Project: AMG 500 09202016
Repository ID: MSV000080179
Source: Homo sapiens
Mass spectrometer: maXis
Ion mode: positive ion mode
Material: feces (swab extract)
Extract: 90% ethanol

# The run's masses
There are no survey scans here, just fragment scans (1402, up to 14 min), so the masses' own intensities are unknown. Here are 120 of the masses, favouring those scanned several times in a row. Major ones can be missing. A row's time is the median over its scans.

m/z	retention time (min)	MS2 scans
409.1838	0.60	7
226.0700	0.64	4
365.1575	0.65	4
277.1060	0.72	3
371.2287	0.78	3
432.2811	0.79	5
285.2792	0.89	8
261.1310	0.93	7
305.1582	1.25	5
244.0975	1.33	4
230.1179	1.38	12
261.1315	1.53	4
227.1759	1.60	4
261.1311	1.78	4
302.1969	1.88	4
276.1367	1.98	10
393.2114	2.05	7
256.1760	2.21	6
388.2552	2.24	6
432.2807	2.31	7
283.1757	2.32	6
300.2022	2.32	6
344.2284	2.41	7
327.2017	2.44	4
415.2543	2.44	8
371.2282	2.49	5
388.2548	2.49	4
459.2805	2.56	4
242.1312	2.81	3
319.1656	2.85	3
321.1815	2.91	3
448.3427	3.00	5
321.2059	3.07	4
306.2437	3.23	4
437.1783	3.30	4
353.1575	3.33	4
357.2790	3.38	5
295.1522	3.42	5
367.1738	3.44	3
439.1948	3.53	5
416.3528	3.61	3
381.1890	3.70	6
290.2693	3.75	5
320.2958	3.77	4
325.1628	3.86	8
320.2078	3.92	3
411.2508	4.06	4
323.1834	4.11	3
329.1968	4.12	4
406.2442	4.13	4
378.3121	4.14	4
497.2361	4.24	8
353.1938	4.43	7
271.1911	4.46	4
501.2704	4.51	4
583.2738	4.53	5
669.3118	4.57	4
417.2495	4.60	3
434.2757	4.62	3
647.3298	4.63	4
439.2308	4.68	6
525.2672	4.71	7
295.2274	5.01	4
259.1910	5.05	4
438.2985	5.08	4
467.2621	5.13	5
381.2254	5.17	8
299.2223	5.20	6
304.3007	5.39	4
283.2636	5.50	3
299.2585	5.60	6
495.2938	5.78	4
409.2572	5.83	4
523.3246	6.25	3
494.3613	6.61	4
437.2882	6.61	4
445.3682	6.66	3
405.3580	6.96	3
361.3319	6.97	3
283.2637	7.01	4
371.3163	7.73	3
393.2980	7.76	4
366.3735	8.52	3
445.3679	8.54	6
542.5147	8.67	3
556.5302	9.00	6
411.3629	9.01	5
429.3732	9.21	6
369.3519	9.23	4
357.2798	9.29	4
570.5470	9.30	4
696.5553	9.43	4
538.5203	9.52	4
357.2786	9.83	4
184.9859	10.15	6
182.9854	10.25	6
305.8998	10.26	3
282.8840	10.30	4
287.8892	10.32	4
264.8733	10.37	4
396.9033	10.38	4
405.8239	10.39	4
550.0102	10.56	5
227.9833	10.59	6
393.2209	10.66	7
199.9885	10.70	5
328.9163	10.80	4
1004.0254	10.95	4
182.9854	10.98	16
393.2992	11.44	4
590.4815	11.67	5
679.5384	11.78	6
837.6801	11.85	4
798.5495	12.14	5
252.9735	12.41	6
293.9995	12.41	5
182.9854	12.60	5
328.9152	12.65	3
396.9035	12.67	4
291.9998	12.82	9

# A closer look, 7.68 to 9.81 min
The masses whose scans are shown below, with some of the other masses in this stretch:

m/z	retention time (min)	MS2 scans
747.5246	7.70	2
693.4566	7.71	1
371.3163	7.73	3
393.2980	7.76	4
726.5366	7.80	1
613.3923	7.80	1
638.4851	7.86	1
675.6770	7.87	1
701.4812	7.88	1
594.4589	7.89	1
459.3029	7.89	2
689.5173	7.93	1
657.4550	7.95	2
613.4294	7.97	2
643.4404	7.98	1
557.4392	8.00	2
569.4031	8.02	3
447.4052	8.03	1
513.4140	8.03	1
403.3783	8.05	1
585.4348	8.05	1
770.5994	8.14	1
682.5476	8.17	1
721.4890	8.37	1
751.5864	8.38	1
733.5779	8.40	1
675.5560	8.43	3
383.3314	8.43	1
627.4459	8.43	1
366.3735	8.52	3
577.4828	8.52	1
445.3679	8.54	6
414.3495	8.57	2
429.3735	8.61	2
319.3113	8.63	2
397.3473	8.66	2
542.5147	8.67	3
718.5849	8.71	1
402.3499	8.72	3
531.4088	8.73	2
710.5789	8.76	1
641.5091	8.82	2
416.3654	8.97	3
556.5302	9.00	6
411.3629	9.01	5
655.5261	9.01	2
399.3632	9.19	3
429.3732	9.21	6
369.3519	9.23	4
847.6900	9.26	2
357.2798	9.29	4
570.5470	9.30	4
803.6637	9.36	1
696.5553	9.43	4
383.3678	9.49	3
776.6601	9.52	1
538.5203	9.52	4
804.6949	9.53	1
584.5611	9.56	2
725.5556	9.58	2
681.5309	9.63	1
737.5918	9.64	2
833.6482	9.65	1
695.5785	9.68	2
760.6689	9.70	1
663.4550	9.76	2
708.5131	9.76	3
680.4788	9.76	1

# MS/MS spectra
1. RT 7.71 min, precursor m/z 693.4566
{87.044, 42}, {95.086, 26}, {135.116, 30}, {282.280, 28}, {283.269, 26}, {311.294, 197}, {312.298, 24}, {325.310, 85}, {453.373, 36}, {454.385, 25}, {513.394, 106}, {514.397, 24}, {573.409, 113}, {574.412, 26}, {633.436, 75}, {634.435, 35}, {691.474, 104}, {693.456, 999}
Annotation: Mass differences fit C2H4O2 to 633.436, C6H12O6 to 513.394. Small ions: 135.116 C10H15+, 87.044 C4H7O2+.

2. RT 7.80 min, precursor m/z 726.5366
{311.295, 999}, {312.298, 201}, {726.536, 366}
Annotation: Likely formula C37H72O12 ([M+NH4]+, ion C37H76NO12+).
Peak formulas, by exact mass: 311.295 C20H39O2+; 726.536 C37H76NO12+ (precursor)
Chance of each structure for C37H72O12 [M+NH4]+: CCCCCCCCCCCCCCCCCC(=O)OCCOCCOCCOCCOCCOCCOCCOCCOCCC(=O)O 0.27; CCCCCCCCCCCCCCCCCC(=O)OCCOCCOCCOCCOCCOCCOCCOCCOCC(=O)OC 0.20; other 0.53

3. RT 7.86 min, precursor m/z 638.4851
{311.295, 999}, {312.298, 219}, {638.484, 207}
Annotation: [M+NH4]+ of C33H64O10; a weak lead is CCCCCCCCCCCCCCCCCC(=O)OCCOCCOCCOCCOCCOCCOCCC(=O)O or something close to it.
Peak formulas, by exact mass: 311.295 C20H39O2+; 638.484 C33H68NO10+ (precursor)

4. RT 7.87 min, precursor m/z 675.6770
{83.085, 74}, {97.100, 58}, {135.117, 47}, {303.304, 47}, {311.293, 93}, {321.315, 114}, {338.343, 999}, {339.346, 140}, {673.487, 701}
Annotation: Tentative composition C44H87N2O2+.
Peak formulas, by exact mass: 83.085 C6H11+; 135.117 C10H15+; 303.304 C22H39+; 321.315 C22H41O+; 338.343 C22H44NO+

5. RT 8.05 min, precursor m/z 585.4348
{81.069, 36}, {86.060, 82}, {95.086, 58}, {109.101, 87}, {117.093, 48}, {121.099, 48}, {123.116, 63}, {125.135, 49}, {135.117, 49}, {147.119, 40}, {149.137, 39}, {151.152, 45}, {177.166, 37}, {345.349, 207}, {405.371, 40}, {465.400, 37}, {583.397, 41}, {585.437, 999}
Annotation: Tentative composition C31H62NaO8+.

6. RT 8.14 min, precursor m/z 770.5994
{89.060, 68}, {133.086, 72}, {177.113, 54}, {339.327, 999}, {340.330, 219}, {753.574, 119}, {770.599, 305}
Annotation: Likely formula C40H80O12 ([M+NH4]+, ion C40H84NO12+).

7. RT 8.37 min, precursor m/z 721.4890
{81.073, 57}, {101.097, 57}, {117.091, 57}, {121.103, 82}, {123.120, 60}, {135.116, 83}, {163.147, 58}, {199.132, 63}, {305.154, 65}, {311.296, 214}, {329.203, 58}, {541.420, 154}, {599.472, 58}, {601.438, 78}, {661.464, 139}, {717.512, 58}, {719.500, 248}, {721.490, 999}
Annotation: Tentative composition C41H69O10+.

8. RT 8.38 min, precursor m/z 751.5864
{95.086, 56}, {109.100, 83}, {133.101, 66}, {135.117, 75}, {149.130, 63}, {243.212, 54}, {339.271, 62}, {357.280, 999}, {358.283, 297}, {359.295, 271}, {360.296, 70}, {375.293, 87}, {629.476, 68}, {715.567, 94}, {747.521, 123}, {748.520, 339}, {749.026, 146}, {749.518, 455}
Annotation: Small ions: 135.117 C10H15+, 133.101 C10H13+, 95.086 C7H11+.

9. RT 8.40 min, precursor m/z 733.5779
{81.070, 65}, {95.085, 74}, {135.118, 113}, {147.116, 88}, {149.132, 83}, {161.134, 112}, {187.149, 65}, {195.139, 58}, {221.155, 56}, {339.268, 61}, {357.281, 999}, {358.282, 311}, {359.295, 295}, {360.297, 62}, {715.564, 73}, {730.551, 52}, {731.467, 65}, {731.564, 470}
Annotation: Small ions: 149.132 C11H17+, 81.070 C6H9+.

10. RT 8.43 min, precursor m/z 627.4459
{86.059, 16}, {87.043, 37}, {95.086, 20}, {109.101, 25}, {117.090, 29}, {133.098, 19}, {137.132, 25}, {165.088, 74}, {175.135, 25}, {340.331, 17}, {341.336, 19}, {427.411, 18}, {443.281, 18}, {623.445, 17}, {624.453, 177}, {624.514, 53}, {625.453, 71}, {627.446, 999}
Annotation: Small ions: 137.132 C10H17+, 109.101 C8H13+.

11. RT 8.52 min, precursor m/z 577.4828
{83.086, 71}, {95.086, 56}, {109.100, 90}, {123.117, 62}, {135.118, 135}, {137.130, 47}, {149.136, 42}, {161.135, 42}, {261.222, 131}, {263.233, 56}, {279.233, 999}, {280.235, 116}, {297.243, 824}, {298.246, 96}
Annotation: Small ions: 123.117 C9H15+, 95.086 C7H11+, 83.086 C6H11+.

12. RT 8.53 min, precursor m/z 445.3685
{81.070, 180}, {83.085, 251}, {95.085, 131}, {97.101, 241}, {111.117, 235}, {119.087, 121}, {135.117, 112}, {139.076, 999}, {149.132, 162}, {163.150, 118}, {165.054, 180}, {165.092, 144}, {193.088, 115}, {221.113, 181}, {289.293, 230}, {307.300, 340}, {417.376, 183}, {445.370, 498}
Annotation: Ion formula C29H49O3+; adduct and structure open.
Peak formulas, by exact mass: 81.070 C6H9+; 83.085 C6H11+; 95.085 C7H11+; 97.101 C7H13+; 111.117 C8H15+; 135.117 C10H15+; 139.076 C8H11O2+; 149.132 C11H17+; 165.054 C9H9O3+; 165.092 C10H13O2+; 307.300 C21H39O+ (loss of C8H10O2); 445.370 C29H49O3+ (precursor)

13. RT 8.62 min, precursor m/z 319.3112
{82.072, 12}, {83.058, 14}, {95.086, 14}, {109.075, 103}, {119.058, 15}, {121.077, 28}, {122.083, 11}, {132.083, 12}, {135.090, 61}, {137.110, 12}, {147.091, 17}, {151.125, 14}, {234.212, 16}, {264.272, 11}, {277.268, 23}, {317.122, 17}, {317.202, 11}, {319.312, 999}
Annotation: Likely formula C21H38N2 ([M+H]+, ion C21H39N2+).

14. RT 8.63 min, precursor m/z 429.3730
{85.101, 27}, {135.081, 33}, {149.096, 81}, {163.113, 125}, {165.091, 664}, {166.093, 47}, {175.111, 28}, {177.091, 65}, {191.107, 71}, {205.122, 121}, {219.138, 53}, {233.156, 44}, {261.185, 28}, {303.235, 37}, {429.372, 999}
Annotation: Ion formula C29H49O2+; adduct and structure open.
Peak formulas, by exact mass: 85.101 C6H13+; 135.081 C9H11O+; 149.096 C10H13O+; 165.091 C10H13O2+; 175.111 C12H15O+; 177.091 C11H13O2+; 191.107 C12H15O2+; 205.122 C13H17O2+; 219.138 C14H19O2+; 261.185 C17H25O2+ (loss of C12H24); 429.372 C29H49O2+ (precursor)

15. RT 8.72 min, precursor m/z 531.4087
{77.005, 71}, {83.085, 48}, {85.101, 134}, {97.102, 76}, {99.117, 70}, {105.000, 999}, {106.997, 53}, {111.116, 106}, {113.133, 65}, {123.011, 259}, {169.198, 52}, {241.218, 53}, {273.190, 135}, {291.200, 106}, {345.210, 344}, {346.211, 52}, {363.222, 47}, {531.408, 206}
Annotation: C30H58O5S, [M+H]+, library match (level 2). SMILES O(CCCCCCCCCCCC)C(=O)CCSCCC(=O)OCCCCCCC(O)CCCCC Branching and double-bond position are not determined by this spectrum.
Peak formulas, by exact mass: 77.005 C2H5OS+; 83.085 C6H11+; 85.101 C6H13+; 97.102 C7H13+; 99.117 C7H15+; 105.000 C3H5O2S+; 111.116 C8H15+; 113.133 C8H17+; 123.011 C3H7O3S+; 291.200 C15H31O3S+; 345.210 C18H33O4S+ (loss of C12H26O); 531.408 C30H59O5S+ (precursor)

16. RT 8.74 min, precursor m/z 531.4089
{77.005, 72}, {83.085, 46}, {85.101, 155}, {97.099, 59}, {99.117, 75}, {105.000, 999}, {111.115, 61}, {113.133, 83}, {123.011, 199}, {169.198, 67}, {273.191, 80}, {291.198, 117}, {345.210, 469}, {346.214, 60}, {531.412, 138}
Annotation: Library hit: CCCCCCCCCCCCOC(=O)CCSCCC(=O)OCCCCCCC(O)CCCCC; C30H58O5S; [M+H]+. Branching and double-bond position are not determined by this spectrum.
Peak formulas, by exact mass: 77.005 C2H5OS+; 83.085 C6H11+; 85.101 C6H13+; 99.117 C7H15+; 105.000 C3H5O2S+; 113.133 C8H17+; 123.011 C3H7O3S+; 291.198 C15H31O3S+; 345.210 C18H33O4S+ (loss of C12H26O); 531.412 C30H59O5S+ (precursor)

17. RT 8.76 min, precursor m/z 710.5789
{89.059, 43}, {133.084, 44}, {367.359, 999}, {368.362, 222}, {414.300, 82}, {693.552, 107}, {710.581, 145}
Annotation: Ion formula C38H80NO10+; adduct and structure open.

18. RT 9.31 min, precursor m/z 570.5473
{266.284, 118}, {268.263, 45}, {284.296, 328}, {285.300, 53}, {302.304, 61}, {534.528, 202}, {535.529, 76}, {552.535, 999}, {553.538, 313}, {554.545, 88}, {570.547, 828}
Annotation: Tentatively the lipid Cer 35:0;O3 (C35H71NO4, [M+H]+).
Peak formulas, by exact mass: 266.284 C18H36N+; 268.263 C17H34NO+; 552.535 C35H70NO3+ (loss of H2O); 570.547 C35H72NO4+ (precursor)

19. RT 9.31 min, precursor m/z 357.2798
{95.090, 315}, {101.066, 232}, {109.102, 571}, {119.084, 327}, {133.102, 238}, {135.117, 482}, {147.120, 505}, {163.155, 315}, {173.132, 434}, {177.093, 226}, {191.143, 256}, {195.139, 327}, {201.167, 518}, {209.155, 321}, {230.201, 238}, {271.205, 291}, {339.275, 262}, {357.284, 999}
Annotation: Small ions: 173.132 C13H17+, 135.117 C10H15+, 133.102 C10H13+.

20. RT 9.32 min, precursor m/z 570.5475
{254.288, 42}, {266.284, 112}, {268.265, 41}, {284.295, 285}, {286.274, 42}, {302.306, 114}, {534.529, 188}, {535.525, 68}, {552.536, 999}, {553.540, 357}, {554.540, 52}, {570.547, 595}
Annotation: Tentatively the lipid Cer 35:0;O3 (C35H71NO4, [M+H]+).
Peak formulas, by exact mass: 266.284 C18H36N+; 284.295 C18H38NO+; 286.274 C17H36NO2+; 302.306 C18H40NO2+; 552.536 C35H70NO3+ (loss of H2O); 570.547 C35H72NO4+ (precursor)

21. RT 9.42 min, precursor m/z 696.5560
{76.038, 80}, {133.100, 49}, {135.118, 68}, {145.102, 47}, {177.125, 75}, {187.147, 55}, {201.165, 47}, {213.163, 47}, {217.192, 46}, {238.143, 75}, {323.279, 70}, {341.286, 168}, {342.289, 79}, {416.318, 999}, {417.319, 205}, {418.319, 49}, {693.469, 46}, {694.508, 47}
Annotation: Tentative composition C44H74NO5+. A better scan would help confirm this.

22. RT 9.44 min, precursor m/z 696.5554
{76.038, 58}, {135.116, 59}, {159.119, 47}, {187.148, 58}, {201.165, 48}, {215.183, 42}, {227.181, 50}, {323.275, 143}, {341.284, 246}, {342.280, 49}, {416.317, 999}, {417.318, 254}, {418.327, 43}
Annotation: Tentative composition C44H74NO5+. A better scan would help confirm this.
Peak formulas, by exact mass: 135.116 C10H15+; 187.148 C14H19+; 341.284 C24H37O+; 342.280 C23H36NO+; 416.317 C26H42NO3+

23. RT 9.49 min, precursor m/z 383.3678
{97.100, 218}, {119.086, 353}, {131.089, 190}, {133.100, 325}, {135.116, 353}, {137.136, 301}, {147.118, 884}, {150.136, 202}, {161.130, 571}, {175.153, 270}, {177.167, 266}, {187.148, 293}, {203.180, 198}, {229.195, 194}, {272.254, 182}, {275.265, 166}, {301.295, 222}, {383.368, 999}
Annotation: Ion formula C28H47+; adduct and structure open.

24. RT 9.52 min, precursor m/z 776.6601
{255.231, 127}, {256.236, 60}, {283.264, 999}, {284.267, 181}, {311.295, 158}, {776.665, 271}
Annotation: Tentative composition C44H90NO9+.
Peak formulas, by exact mass: 255.231 C16H31O2+; 283.264 C18H35O2+; 311.295 C20H39O2+; 776.665 C44H90NO9+ (precursor)

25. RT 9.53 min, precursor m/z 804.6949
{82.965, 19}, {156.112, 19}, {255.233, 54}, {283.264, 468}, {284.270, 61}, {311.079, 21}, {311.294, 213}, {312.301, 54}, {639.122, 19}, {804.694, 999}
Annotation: [M+NH4]+ of C46H90O9; a weak lead is CCCCCCCCCCCCCCCCCC(=O)OCCOCCOCCOCCOCCOCCOC(=O)CCCCCCCCCCCCCCC or something close to it.
Peak formulas, by exact mass: 283.264 C18H35O2+; 311.294 C20H39O2+; 804.694 C46H94NO9+ (precursor)

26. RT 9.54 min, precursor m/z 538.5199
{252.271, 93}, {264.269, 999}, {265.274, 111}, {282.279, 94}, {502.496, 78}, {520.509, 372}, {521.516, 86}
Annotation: Level 3: Cer 18:1;O2/16:0 | C34H67NO3 | [M+H]+.
Peak formulas, by exact mass: 264.269 C18H34N+; 282.279 C18H36NO+; 520.509 C34H66NO2+ (loss of H2O)

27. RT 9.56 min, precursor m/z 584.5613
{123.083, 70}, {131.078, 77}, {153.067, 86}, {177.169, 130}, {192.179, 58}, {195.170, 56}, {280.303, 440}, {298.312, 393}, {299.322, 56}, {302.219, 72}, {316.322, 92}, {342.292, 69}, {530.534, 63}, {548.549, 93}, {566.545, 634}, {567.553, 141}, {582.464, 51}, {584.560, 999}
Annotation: Ion formula C36H74NO4+; adduct and structure open.

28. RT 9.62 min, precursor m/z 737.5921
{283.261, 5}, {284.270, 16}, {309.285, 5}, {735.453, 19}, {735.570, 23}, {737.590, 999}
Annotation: Tentative composition C44H81O8+. A better scan would help confirm this.

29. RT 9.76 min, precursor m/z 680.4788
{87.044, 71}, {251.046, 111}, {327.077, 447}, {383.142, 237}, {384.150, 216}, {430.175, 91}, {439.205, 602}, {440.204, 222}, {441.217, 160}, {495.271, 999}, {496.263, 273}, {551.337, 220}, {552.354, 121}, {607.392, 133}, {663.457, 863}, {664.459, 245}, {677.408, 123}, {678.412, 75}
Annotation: Ion formula C42H67NO4P+; adduct and structure open.

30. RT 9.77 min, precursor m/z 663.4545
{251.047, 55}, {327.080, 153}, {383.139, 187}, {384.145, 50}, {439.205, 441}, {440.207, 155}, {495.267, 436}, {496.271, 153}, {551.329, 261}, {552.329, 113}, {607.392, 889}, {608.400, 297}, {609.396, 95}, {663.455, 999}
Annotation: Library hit: Tris(2,4-di-tert-butylphenyl)phosphate; C42H63O4P; [M+H]+; CC(C)(C)c1ccc(OP(=O)(Oc2ccc(C(C)(C)C)cc2C(C)(C)C)Oc2ccc(C(C)(C)C)cc2C(C)(C)C)c(C(C)(C)C)c1. No standard was run, so an isomer is possible.
Peak formulas, by exact mass: 495.267 C30H40O4P+ (loss of C12H24); 551.329 C34H48O4P+ (loss of C8H16); 607.392 C38H56O4P+ (loss of C4H8); 608.400 C38H57O4P+•; 663.455 C42H64O4P+ (precursor)

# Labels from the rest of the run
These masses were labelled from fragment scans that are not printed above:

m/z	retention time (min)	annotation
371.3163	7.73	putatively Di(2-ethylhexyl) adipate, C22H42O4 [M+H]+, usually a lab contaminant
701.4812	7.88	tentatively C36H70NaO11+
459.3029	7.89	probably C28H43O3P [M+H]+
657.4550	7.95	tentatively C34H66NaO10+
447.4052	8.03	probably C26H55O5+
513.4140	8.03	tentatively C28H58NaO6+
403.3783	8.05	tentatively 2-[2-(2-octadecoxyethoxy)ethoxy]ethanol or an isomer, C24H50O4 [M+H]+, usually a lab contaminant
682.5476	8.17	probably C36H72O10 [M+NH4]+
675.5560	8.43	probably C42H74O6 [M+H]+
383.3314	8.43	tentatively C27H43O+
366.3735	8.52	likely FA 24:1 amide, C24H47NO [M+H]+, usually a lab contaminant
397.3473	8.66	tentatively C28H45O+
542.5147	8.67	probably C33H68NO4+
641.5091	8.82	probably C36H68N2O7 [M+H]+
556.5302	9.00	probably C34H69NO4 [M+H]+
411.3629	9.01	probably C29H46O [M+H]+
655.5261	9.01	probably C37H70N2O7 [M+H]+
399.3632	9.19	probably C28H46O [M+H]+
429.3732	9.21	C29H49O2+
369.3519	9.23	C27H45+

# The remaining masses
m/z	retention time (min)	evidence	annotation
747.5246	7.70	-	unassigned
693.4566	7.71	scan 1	unassigned
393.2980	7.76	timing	probably [M+Na]+ of the molecule that gives 371.3163 (putatively Di(2-ethylhexyl) adipate), usually a lab contaminant
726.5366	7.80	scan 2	probably C37H72O12 [M+NH4]+
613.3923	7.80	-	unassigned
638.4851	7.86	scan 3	tentatively CCCCCCCCCCCCCCCCCC(=O)OCCOCCOCCOCCOCCOCCOCCC(=O)O or an isomer, C33H64O10 [M+NH4]+, usually a lab contaminant
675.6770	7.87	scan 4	tentatively C44H87N2O2+
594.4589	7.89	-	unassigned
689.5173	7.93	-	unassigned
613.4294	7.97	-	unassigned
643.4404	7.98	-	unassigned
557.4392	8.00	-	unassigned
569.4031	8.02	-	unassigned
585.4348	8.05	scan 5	tentatively C31H62NaO8+
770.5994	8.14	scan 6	probably C40H80O12 [M+NH4]+
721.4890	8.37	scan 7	tentatively C41H69O10+
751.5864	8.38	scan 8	unassigned
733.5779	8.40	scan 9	unassigned
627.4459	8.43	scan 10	unassigned
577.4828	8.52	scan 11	unassigned
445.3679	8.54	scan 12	C29H49O3+
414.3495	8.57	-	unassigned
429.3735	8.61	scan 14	C29H49O2+
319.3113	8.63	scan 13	probably C21H38N2 [M+H]+
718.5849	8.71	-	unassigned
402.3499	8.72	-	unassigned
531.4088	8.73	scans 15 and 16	putatively CCCCCCCCCCCCOC(=O)CCSCCC(=O)OCCCCCCC(O)CCCCC or an isomer, C30H58O5S [M+H]+, usually a lab contaminant
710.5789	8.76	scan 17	probably C38H80NO10+
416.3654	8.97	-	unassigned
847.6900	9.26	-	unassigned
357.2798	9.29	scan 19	unassigned
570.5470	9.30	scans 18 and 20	tentatively Cer 35:0;O3, C35H71NO4 [M+H]+
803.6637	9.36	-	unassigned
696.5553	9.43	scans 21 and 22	tentatively C44H74NO5+
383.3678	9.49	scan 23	probably C28H47+
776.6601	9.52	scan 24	tentatively C44H90NO9+
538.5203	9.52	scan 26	Cer 18:1;O2/16:0, C34H67NO3 [M+H]+
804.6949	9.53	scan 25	tentatively CCCCCCCCCCCCCCCCCC(=O)OCCOCCOCCOCCOCCOCCOC(=O)CCCCCCCCCCCCCCC or an isomer, C46H90O9 [M+NH4]+, usually a lab contaminant
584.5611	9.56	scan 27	probably C36H74NO4+
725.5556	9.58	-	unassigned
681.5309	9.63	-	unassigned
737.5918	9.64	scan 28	tentatively C44H81O8+
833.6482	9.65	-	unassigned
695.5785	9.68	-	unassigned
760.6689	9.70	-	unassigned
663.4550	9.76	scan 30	putatively Tris(2,4-di-tert-butylphenyl)phosphate, C42H63O4P [M+H]+, usually a lab contaminant
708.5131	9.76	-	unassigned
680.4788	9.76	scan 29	probably C42H67NO4P+

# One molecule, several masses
- At 7.73 min, 2 masses probably come from one molecule, putatively Di(2-ethylhexyl) adipate (C22H42O4), usually a lab contaminant: 371.3163 [M+H]+ and 393.2980 [M+Na]+.